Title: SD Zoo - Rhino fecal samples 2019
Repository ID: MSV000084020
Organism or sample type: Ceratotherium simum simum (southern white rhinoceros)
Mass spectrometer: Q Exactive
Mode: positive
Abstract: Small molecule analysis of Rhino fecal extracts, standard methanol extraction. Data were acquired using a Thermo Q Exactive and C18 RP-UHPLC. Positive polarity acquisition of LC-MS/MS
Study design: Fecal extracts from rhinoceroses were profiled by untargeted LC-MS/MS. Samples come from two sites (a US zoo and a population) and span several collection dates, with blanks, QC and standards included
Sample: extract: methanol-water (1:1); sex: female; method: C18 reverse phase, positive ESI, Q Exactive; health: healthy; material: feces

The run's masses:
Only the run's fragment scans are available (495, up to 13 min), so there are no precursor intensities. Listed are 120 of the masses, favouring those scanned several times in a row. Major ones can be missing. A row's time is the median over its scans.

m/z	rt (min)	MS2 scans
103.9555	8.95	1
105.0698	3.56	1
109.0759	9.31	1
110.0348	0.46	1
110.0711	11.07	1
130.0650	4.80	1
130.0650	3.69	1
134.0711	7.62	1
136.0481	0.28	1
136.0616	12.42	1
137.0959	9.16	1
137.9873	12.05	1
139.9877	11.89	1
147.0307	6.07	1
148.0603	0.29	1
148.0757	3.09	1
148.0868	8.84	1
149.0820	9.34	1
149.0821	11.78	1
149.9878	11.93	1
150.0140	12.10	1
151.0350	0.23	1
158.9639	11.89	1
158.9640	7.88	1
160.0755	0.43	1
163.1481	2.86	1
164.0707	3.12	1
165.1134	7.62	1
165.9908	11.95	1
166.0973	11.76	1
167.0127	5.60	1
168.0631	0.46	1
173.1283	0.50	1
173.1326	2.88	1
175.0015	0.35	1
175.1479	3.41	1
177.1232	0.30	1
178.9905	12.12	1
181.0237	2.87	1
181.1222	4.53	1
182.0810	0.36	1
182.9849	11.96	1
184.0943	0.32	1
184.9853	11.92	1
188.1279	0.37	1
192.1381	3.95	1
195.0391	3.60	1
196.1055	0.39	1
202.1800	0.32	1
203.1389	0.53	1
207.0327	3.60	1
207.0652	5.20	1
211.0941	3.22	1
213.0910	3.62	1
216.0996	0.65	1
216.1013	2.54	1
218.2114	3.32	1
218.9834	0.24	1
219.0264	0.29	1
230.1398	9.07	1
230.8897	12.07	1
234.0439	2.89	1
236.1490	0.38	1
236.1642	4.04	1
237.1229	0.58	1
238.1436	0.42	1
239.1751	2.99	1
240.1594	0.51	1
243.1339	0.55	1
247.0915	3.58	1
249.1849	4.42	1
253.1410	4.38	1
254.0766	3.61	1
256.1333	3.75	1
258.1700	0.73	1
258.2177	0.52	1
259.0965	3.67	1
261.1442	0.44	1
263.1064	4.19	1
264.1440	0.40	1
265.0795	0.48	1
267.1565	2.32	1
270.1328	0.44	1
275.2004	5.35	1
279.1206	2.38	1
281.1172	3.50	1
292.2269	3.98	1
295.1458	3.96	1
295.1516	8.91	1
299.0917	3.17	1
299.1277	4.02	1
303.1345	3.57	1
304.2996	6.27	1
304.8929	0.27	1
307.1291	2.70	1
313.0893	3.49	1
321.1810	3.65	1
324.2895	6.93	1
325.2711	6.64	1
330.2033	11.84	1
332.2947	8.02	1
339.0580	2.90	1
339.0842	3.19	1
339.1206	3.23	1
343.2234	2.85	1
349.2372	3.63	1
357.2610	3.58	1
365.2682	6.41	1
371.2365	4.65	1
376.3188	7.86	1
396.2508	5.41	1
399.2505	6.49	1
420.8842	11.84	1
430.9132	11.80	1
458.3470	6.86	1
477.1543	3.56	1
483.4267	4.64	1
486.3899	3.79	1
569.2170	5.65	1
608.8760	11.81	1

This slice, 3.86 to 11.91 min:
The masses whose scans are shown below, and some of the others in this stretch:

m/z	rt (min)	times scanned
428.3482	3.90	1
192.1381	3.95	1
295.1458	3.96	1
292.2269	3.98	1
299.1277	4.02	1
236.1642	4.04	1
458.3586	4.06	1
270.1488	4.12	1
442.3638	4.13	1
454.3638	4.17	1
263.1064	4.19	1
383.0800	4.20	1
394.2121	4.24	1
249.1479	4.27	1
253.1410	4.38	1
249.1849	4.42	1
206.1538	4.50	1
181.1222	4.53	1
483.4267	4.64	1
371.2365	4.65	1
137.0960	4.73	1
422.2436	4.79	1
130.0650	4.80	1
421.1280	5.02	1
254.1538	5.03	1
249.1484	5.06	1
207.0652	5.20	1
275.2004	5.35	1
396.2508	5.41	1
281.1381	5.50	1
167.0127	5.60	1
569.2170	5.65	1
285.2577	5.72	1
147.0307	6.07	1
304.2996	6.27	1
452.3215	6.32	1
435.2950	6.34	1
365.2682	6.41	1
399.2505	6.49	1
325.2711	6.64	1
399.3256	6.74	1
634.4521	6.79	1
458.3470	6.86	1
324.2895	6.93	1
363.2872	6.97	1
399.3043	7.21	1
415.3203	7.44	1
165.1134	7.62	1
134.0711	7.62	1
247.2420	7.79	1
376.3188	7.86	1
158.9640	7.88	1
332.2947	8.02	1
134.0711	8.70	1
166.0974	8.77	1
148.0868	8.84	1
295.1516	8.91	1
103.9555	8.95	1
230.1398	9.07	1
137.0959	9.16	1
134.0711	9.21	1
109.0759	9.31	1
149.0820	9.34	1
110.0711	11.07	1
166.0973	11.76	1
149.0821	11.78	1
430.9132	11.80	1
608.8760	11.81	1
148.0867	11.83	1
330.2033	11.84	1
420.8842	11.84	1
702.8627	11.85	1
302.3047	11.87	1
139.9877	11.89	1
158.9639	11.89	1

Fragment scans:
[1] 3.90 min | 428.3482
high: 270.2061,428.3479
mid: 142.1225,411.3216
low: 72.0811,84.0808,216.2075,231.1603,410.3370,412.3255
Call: Likely formula C23H45N3O4 ([M+H]+, ion C23H46N3O4+). This scan alone may not settle the call. Confidence 0.78.
Peaks:
72.0811 = C4H10N+
84.0808 = C5H10N+
142.1225 = C8H16NO+
216.2075 = C11H26N3O+
270.2061 = C15H28NO3+ (loss of C8H18N2O)
410.3370 = C23H44N3O3+ (loss of H2O)
411.3216 = C23H43N2O4+ (loss of NH3)
428.3479 = C23H46N3O4+ (precursor)
Ranked candidates for C23H45N3O4 [M+H]+:
CC(=O)NCCCCNCCCNC(=O)CCCCCCCCCCCCC(=O)O (in silico), p=0.16
CC(=O)NCCCNCCCCNC(=O)CCCCCCCCCCCCC(=O)O (in silico), p=0.03
none of these, p=0.81

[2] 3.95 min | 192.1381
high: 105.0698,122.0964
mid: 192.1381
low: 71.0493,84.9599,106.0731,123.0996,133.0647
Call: Likely formula C12H17NO ([M+H]+, ion C12H18NO+). Confidence 0.96.
Peaks:
71.0493 = C4H7O+ (loss of C8H11N)
105.0698 = C8H9+ (loss of C4H9NO)
122.0964 = C8H12N+ (loss of C4H6O)
192.1381 = C12H18NO+ (precursor)

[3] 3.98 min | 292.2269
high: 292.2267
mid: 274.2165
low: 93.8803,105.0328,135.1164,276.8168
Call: Likely formula C18H29NO2 ([M+H]+, ion C18H30NO2+). Confidence 0.75.
Peaks:
105.0328 = C7H5O+ (loss of C11H25NO)
135.1164 = C10H15+ (loss of C8H15NO2)
274.2165 = C18H28NO+ (loss of H2O)
292.2267 = C18H30NO2+ (precursor)
Ranked candidates:
CC12CCC3C(CCC4C(=O)NCCC43C)C1CCC2O as [M+H]+, p=0.06
CC12CCC3C(CCC45CC34CCC5=O)C1CCC2O as [M+NH4]+, p=0.04
CC12CCC3C(CCC4NC(=O)CCC43C)C1CCC2O as [M+H]+, p=0.04
none of these, p=0.86

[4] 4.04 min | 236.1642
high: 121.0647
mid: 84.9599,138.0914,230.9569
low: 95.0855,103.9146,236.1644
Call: [M+H]+ of C14H21NO2; best candidate, uncertain: N-hexanoyltyramine, CCCCCC(=O)NCCc1ccc(O)cc1. Confidence 0.51.
Peaks:
95.0855 = C7H11+ (loss of C7H11NO2)
121.0647 = C8H9O+ (loss of C6H13NO)
138.0914 = C8H12NO+ (loss of C6H10O)
236.1644 = C14H22NO2+ (precursor)
Ranked candidates for C14H21NO2 [M+H]+:
N-hexanoyltyramine, CCCCCC(=O)NCCc1ccc(O)cc1, p=0.51
N-[2-(4-hydroxyphenyl)ethyl]-4-methylpentanamide, CC(C)CCC(=O)NCCc1ccc(O)cc1, p=0.08
CCCCCC(=O)NCCc1cccc(O)c1 (in silico), p=0.05
none of these, p=0.36

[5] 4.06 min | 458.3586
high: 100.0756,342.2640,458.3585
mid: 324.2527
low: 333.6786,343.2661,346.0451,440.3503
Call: Fragments with one fitting formula: 100.0756 C5H10NO+. Candidate ion formulas, none certain: C24H48N3O5+ 0.49. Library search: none.

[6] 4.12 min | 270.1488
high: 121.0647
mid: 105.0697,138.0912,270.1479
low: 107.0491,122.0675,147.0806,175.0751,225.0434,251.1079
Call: C17H19NO2, seen as [M+H]+: FA 9:4 amide of tyramine.
Peaks:
105.0697 = C8H9+ (loss of C9H11NO2)
121.0647 = C8H9O+ (loss of C9H11NO)
138.0912 = C8H12NO+ (loss of C9H8O)
270.1479 = C17H20NO2+ (precursor)

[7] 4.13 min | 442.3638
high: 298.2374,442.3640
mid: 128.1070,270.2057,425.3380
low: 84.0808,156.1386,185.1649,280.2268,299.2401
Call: Likely formula C24H47N3O4 ([M+H]+, ion C24H48N3O4+). Confidence 0.83. Likely class: Fatty Acyls.
Peaks:
84.0808 = C5H10N+
128.1070 = C7H14NO+
156.1386 = C9H18NO+
185.1649 = C10H21N2O+
270.2057 = C15H28NO3+ (loss of C9H20N2O)
280.2268 = C17H30NO2+ (loss of C7H18N2O2)
298.2374 = C17H32NO3+ (loss of C7H16N2O)
425.3380 = C24H45N2O4+ (loss of NH3)
442.3640 = C24H48N3O4+ (precursor)

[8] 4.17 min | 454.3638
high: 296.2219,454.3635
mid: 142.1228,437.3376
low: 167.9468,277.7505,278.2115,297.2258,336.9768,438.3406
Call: Tentative composition C25H48N3O4+. Confidence 0.80.
Peaks:
142.1228 = C8H16NO+
278.2115 = C17H28NO2+ (loss of C8H20N2O2)
296.2219 = C17H30NO3+ (loss of C8H18N2O)
437.3376 = C25H45N2O4+ (loss of NH3)
454.3635 = C25H48N3O4+ (precursor)

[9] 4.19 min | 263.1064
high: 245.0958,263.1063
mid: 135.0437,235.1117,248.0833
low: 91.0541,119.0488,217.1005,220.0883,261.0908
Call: Likely formula C18H14O2 ([M+H]+, ion C18H15O2+). Confidence 0.71.
Peaks:
91.0541 = C7H7+ (loss of C11H8O2)
119.0488 = C8H7O+ (loss of C10H8O)
135.0437 = C8H7O2+ (loss of C10H8)
217.1005 = C17H13+ (loss of CH2O2)
235.1117 = C17H15O+ (loss of CO)
245.0958 = C18H13O+ (loss of H2O)
248.0833 = C17H12O2+•
263.1063 = C18H15O2+ (precursor)

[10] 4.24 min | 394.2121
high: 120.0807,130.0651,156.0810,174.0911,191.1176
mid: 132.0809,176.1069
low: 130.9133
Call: Likely formula C23H27N3O3 ([M+H]+, ion C23H28N3O3+). Confidence 0.83.
Peaks:
120.0807 = C8H10N+
130.0651 = C9H8N+
132.0809 = C9H10N+
156.0810 = C11H10N+
174.0911 = C11H12NO+
176.1069 = C11H14NO+
191.1176 = C11H15N2O+

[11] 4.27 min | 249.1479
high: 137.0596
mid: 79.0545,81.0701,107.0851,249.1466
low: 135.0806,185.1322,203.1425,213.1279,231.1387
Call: Ion formula C15H21O3+; adduct and structure open. Confidence 1.00.
Peaks:
79.0545 = C6H7+ (loss of C9H14O3)
81.0701 = C6H9+ (loss of C9H12O3)
107.0851 = C8H11+ (loss of C7H10O3)
135.0806 = C9H11O+ (loss of C6H10O2)
137.0596 = C8H9O2+ (loss of C7H12O)
185.1322 = C14H17+ (loss of CH2O2 + H2O)
203.1425 = C14H19O+ (loss of CH2O2)
213.1279 = C15H17O+ (loss of 2 H2O)
231.1387 = C15H19O2+ (loss of H2O)
249.1466 = C15H21O3+ (precursor)

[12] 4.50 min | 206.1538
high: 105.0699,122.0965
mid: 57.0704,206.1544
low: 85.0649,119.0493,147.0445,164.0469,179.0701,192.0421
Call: Likely formula C13H19NO ([M+H]+, ion C13H20NO+). Confidence 0.97.
Peaks:
57.0704 = C4H9+ (loss of C9H11NO)
85.0649 = C5H9O+ (loss of C8H11N)
105.0699 = C8H9+ (loss of C5H11NO)
119.0493 = C8H7O+ (loss of C5H13N)
122.0965 = C8H12N+ (loss of C5H8O)
206.1544 = C13H20NO+ (precursor)
Ranked candidates for C13H19NO [M+H]+:
N-(2-phenylethyl)pentanamide, CCCCC(=O)NCCc1ccccc1, p=0.19
3-methyl-n-(2-phenylethyl)butanamide, CC(C)CC(=O)NCCc1ccccc1, p=0.19
2-Methylbutyric acid 2-phenylethylamide, CCC(C)C(=O)NCCc1ccccc1, p=0.03
none of these, p=0.59

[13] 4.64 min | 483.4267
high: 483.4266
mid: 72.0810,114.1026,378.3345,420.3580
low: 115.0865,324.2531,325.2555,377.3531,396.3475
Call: Likely formula C27H54N4O3 ([M+H]+, ion C27H55N4O3+). Confidence 0.90.
Peaks:
72.0810 = C4H10N+
114.1026 = C5H12N3+
115.0865 = C5H11N2O+
324.2531 = C19H34NO3+ (loss of C8H21N3)
377.3531 = C24H45N2O+ (loss of C3H10N2O2)
378.3345 = C22H42N4O+•
396.3475 = C24H46NO3+ (loss of C3H9N3)
420.3580 = C25H46N3O2+
483.4266 = C27H55N4O3+ (precursor)
Ranked candidates for C27H54N4O3 [M+H]+:
N=C(N)NCCCCNC(=O)CCCCCCCCCCCCCCCCCCCCC(=O)O (in silico), p=0.13
CN(C)C(=N)NCCCCNC(=O)CCCCCCCCCCCCCCCCCCC(=O)O (in silico), p=0.08
none of these, p=0.79

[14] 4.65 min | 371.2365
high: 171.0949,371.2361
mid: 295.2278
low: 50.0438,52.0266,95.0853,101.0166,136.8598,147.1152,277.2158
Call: Candidate ion formulas, none certain: C19H35N2O3S+ 0.33. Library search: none.

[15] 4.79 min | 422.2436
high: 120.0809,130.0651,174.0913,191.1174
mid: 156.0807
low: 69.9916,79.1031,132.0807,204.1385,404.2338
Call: Likely formula C25H31N3O3 ([M+H]+, ion C25H32N3O3+). Confidence 0.78.
Peaks:
69.9916 = C2NO2+
120.0809 = C8H10N+
130.0651 = C9H8N+
132.0807 = C9H10N+
156.0807 = C11H10N+
174.0913 = C11H12NO+
191.1174 = C11H15N2O+
204.1385 = C13H18NO+
404.2338 = C25H30N3O2+ (loss of H2O)

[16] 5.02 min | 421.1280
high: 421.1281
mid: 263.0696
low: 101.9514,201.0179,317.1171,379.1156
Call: Likely Glabratephrin, CC(=O)OC1C(C)(C)OC(=O)C12COc1ccc3c(=O)cc(-c4ccccc4)oc3c12 (C24H20O7, [M+H]+). Confidence 0.78.
Peaks:
263.0696 = C17H11O3+ (loss of C7H10O4)
317.1171 = C21H17O3+ (loss of C3H4O4)
421.1281 = C24H21O7+ (precursor)
Ranked candidates for C24H20O7 [M+H]+:
Glabratephrin, CC(=O)OC1C(C)(C)OC(=O)C12COc1ccc3c(=O)cc(-c4ccccc4)oc3c12, p=0.78
none of these, p=0.22

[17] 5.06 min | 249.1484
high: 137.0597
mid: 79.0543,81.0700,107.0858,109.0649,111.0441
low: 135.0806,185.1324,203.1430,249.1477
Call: Ion formula C15H21O3+; adduct and structure open. Confidence 1.00.
Peaks:
79.0543 = C6H7+ (loss of C9H14O3)
81.0700 = C6H9+ (loss of C9H12O3)
107.0858 = C8H11+ (loss of C7H10O3)
109.0649 = C7H9O+ (loss of C8H12O2)
111.0441 = C6H7O2+ (loss of C9H14O)
135.0806 = C9H11O+ (loss of C6H10O2)
137.0597 = C8H9O2+ (loss of C7H12O)
185.1324 = C14H17+ (loss of CH2O2 + H2O)
203.1430 = C14H19O+ (loss of CH2O2)
249.1477 = C15H21O3+ (precursor)

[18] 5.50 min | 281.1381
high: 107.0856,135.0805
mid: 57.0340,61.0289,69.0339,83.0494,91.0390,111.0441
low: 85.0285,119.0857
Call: Ion formula C15H21O5+; adduct and structure open. Confidence 1.00.
Peaks:
57.0340 = C3H5O+
61.0289 = C2H5O2+
69.0339 = C4H5O+
83.0494 = C5H7O+ (loss of C10H14O4)
85.0285 = C4H5O2+ (loss of C11H16O3)
91.0390 = C3H7O3+ (loss of C12H14O2)
107.0856 = C8H11+ (loss of C7H10O5)
111.0441 = C6H7O2+ (loss of C9H14O3)
119.0857 = C9H11+ (loss of C6H10O5)
135.0805 = C9H11O+ (loss of C6H10O4)
Ranked candidates for C15H22O6 [M+H-H2O]+:
Cc1ccc(C2OC(CO)C(O)C(C(O)CO)O2)cc1C, p=0.27
Cc1ccc(C2OCC(O)C(C(O)C(O)CO)O2)cc1C, p=0.09
Cc1ccc(C2OCC(O)C(C(O)C(O)CO)O2)c(C)c1, p=0.07
none of these, p=0.57

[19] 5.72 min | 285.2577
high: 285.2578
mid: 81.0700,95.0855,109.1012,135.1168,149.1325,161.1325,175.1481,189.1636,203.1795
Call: Ion formula C21H33+; adduct and structure open. Confidence 1.00. Likely class: Steroids and steroid derivatives.
Peaks:
81.0700 = C6H9+
95.0855 = C7H11+ (loss of C14H22)
109.1012 = C8H13+ (loss of C13H20)
135.1168 = C10H15+ (loss of C11H18)
149.1325 = C11H17+ (loss of C10H16)
161.1325 = C12H17+ (loss of C9H16)
175.1481 = C13H19+ (loss of C8H14)
189.1636 = C14H21+ (loss of C7H12)
203.1795 = C15H23+ (loss of C6H10)
285.2578 = C21H33+ (precursor)
Ranked candidates:
pregnanediol, CC(O)C1CCC2C3CCC4CC(O)CCC4(C)C3CCC12C as [M+H-2H2O]+, p=0.41
5alpha-pregnene-3beta-ol, C=CC1CCC2C3CCC4CC(O)CCC4(C)C3CCC12C as [M+H-H2O]+, p=0.04
none of these, p=0.55

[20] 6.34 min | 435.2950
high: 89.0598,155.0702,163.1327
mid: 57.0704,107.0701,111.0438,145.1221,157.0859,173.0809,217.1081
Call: C22H42O8, seen as [M+H]+. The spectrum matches Bis[2-(2-butoxyethoxy)ethyl] hexandioate, CCCCOCCOCCOC(=O)CCCCC(=O)OCCOCCOCCCC (MSI level 2).
Peaks:
57.0704 = C4H9+
89.0598 = C4H9O2+
107.0701 = C4H11O3+
111.0438 = C6H7O2+
145.1221 = C8H17O2+
155.0702 = C8H11O3+
157.0859 = C8H13O3+
163.1327 = C8H19O3+
173.0809 = C8H13O4+

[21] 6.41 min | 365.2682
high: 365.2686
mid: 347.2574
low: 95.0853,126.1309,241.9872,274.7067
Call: Ion formula C22H37O4+; adduct and structure open. Confidence 0.99.
Peaks:
95.0853 = C7H11+
347.2574 = C22H35O3+ (loss of H2O)
365.2686 = C22H37O4+ (precursor)

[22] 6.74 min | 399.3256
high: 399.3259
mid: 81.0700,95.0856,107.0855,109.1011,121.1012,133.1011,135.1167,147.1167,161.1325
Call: Likely formula C27H46O4 ([M+H-2H2O]+, ion C27H43O2+). Confidence 0.72. Likely class: Steroids and steroid derivatives.
Peaks:
81.0700 = C6H9+
95.0856 = C7H11+
107.0855 = C8H11+
109.1011 = C8H13+
121.1012 = C9H13+
133.1011 = C10H13+
135.1167 = C10H15+
147.1167 = C11H15+
161.1325 = C12H17+
399.3259 = C27H43O2+ (precursor)
Ranked candidates:
3beta,7beta-Dihydroxy-5beta-cholestan-26-oic acid, CC(CCCC(C)C1CCC2C3C(O)CC4CC(O)CCC4(C)C3CCC12C)C(=O)O as [M+H-2H2O]+, p=0.21
3-hydroxy-5-cholestenoic acid, CC(CCCC(C)C1CCC2C3CC=C4CC(O)CCC4(C)C3CCC12C)C(=O)O as [M+H-H2O]+, p=0.20
none of these, p=0.59

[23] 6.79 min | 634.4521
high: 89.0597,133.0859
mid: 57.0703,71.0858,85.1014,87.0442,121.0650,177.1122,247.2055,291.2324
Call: [M+NH4]+ of Nonoxynol-9 (C33H60O10); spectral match. CCCCCCCCCc1ccc(OCCOCCOCCOCCOCCOCCOCCOCCOCCO)cc1.
Peaks:
57.0703 = C4H9+
71.0858 = C5H11+
85.1014 = C6H13+
87.0442 = C4H7O2+
89.0597 = C4H9O2+
121.0650 = C8H9O+
133.0859 = C6H13O3+
177.1122 = C8H17O4+
247.2055 = C17H27O+
291.2324 = C19H31O2+

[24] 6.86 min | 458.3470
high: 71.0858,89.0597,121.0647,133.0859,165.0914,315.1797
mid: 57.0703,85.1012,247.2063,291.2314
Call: Ion formula C25H48NO6+; adduct and structure open. Confidence 1.00. Likely class: Benzene and substituted derivatives.
Peaks:
57.0703 = C4H9+
71.0858 = C5H11+
85.1012 = C6H13+
121.0647 = C8H9O+
165.0914 = C10H13O2+
247.2063 = C17H27O+
315.1797 = C16H27O6+ (loss of C9H21N)

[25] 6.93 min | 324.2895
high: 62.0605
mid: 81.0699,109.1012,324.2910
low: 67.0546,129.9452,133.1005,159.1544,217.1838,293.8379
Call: Fragments are those of a N-acylethanolamine. Mass fits NAE 18:2, C20H37NO2, as [M+H]+.
Peaks:
62.0605 = C2H8NO+
67.0546 = C5H7+
81.0699 = C6H9+
109.1012 = C8H13+
133.1005 = C10H13+
324.2910 = C20H38NO2+ (precursor)

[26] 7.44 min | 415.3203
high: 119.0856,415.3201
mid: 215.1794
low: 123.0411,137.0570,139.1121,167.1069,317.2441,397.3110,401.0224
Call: Ion formula C27H43O3+; adduct and structure open. Confidence 0.93.
Peaks:
119.0856 = C9H11+
139.1121 = C9H15O+
167.1069 = C10H15O2+
215.1794 = C16H23+
397.3110 = C27H41O2+ (loss of H2O)
415.3201 = C27H43O3+ (precursor)
Ranked candidates for C27H42O3 [M+H]+:
25-hydroxy-24-oxocalciol, C=C1CCC(O)CC1=CC=C1CCCC2(C)C1CCC2C(C)CCC(=O)C(C)(C)O, p=0.13
none of these, p=0.87

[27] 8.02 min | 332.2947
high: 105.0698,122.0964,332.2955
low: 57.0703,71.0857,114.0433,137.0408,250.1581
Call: Likely formula C22H37NO ([M+H]+, ion C22H38NO+). Confidence 0.99. Likely class: Fatty Acyls.
Peaks:
57.0703 = C4H9+
71.0857 = C5H11+
105.0698 = C8H9+
122.0964 = C8H12N+
332.2955 = C22H38NO+ (precursor)

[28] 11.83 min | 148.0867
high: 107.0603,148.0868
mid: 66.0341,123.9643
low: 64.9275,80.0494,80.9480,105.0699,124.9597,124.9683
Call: Ion formula C8H10N3+; adduct and structure open. Confidence 1.00.
Peaks:
66.0341 = C4H4N+ (loss of C4H6N2)
107.0603 = C6H7N2+ (loss of C2H3N)
148.0868 = C8H10N3+ (precursor)

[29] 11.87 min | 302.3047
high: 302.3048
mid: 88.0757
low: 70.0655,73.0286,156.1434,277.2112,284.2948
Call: Tentative composition C18H40NO2+. Confidence 0.71.
Peaks:
70.0655 = C4H8N+
73.0286 = C3H5O2+
88.0757 = C4H10NO+
284.2948 = C18H38NO+ (loss of H2O)
302.3048 = C18H40NO2+ (precursor)
Ranked candidates:
2,2'-(Tetradecylimino)diethanol, CCCCCCCCCCCCCCN(CCO)CCO as [M+H]+, p=0.23
stearic acid, CCCCCCCCCCCCCCCCCC(=O)O as [M+NH4]+, p=0.04
none of these, p=0.73

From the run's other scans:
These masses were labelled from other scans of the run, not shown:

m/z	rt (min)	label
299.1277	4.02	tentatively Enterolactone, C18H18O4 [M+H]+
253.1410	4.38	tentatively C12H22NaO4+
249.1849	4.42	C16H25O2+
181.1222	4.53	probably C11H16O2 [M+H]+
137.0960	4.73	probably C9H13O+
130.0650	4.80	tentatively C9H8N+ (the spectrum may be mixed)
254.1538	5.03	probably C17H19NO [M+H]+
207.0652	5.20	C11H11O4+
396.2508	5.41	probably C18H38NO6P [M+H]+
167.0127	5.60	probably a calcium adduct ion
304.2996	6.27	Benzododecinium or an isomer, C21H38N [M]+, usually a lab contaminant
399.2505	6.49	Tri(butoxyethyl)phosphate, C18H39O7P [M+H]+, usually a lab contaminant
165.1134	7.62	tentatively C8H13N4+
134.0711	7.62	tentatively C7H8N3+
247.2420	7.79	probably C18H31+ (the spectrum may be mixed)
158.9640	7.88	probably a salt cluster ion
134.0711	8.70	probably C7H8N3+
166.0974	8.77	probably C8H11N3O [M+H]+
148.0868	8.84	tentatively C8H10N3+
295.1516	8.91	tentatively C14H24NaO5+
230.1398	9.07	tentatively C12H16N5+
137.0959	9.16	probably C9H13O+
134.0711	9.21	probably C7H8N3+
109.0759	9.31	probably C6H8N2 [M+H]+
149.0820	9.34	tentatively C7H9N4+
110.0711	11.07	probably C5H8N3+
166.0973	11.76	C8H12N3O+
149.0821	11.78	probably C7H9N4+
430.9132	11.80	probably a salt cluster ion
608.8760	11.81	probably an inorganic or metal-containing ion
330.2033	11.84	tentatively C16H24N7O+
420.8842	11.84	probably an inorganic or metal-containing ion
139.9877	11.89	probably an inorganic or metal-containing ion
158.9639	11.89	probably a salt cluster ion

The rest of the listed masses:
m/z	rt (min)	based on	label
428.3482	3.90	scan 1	probably C23H45N3O4 [M+H]+
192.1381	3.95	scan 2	probably C12H17NO [M+H]+
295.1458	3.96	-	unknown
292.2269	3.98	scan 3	probably C18H29NO2 [M+H]+
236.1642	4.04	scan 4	tentatively N-hexanoyltyramine, C14H21NO2 [M+H]+
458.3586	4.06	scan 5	unknown
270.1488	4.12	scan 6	putatively FA 9:4 amide of tyramine, C17H19NO2 [M+H]+
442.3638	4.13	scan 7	probably C24H47N3O4 [M+H]+
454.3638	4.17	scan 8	tentatively C25H48N3O4+
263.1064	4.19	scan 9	probably C18H14O2 [M+H]+
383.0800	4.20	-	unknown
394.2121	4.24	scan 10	probably C23H27N3O3 [M+H]+
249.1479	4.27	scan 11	C15H21O3+
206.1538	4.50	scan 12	probably C13H19NO [M+H]+
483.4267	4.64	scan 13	probably C27H54N4O3 [M+H]+
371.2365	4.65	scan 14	unknown
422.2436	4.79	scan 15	probably C25H31N3O3 [M+H]+
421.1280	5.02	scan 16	likely Glabratephrin, C24H20O7 [M+H]+
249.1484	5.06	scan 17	C15H21O3+
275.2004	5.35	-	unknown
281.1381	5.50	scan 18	C15H21O5+
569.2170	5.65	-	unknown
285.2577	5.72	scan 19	C21H33+
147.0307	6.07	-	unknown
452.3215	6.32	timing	probably [M+NH4]+ of the molecule that gives 435.2950 (putatively Bis[2-(2-butoxyethoxy)ethyl] hexandioate), usually a lab contaminant
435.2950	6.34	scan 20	putatively Bis[2-(2-butoxyethoxy)ethyl] hexandioate, C22H42O8 [M+H]+, usually a lab contaminant
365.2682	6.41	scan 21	C22H37O4+
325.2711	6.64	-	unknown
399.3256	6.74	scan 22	probably C27H46O4 [M+H-2H2O]+
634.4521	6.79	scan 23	putatively Nonoxynol-9, C33H60O10 [M+NH4]+, usually a lab contaminant
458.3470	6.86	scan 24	C25H48NO6+
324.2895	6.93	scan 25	NAE 18:2, C20H37NO2 [M+H]+
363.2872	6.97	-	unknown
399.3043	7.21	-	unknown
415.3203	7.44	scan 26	C27H43O3+
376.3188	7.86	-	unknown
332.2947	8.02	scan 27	probably C22H37NO [M+H]+
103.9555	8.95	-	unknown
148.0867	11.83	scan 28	C8H10N3+
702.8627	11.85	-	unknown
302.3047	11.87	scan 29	tentatively C18H40NO2+

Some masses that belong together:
- At 6.34 min, 2 masses probably come from one molecule, putatively Bis[2-(2-butoxyethoxy)ethyl] hexandioate (C22H42O8), usually a lab contaminant: 435.2950 [M+H]+ and 452.3215 [M+NH4]+.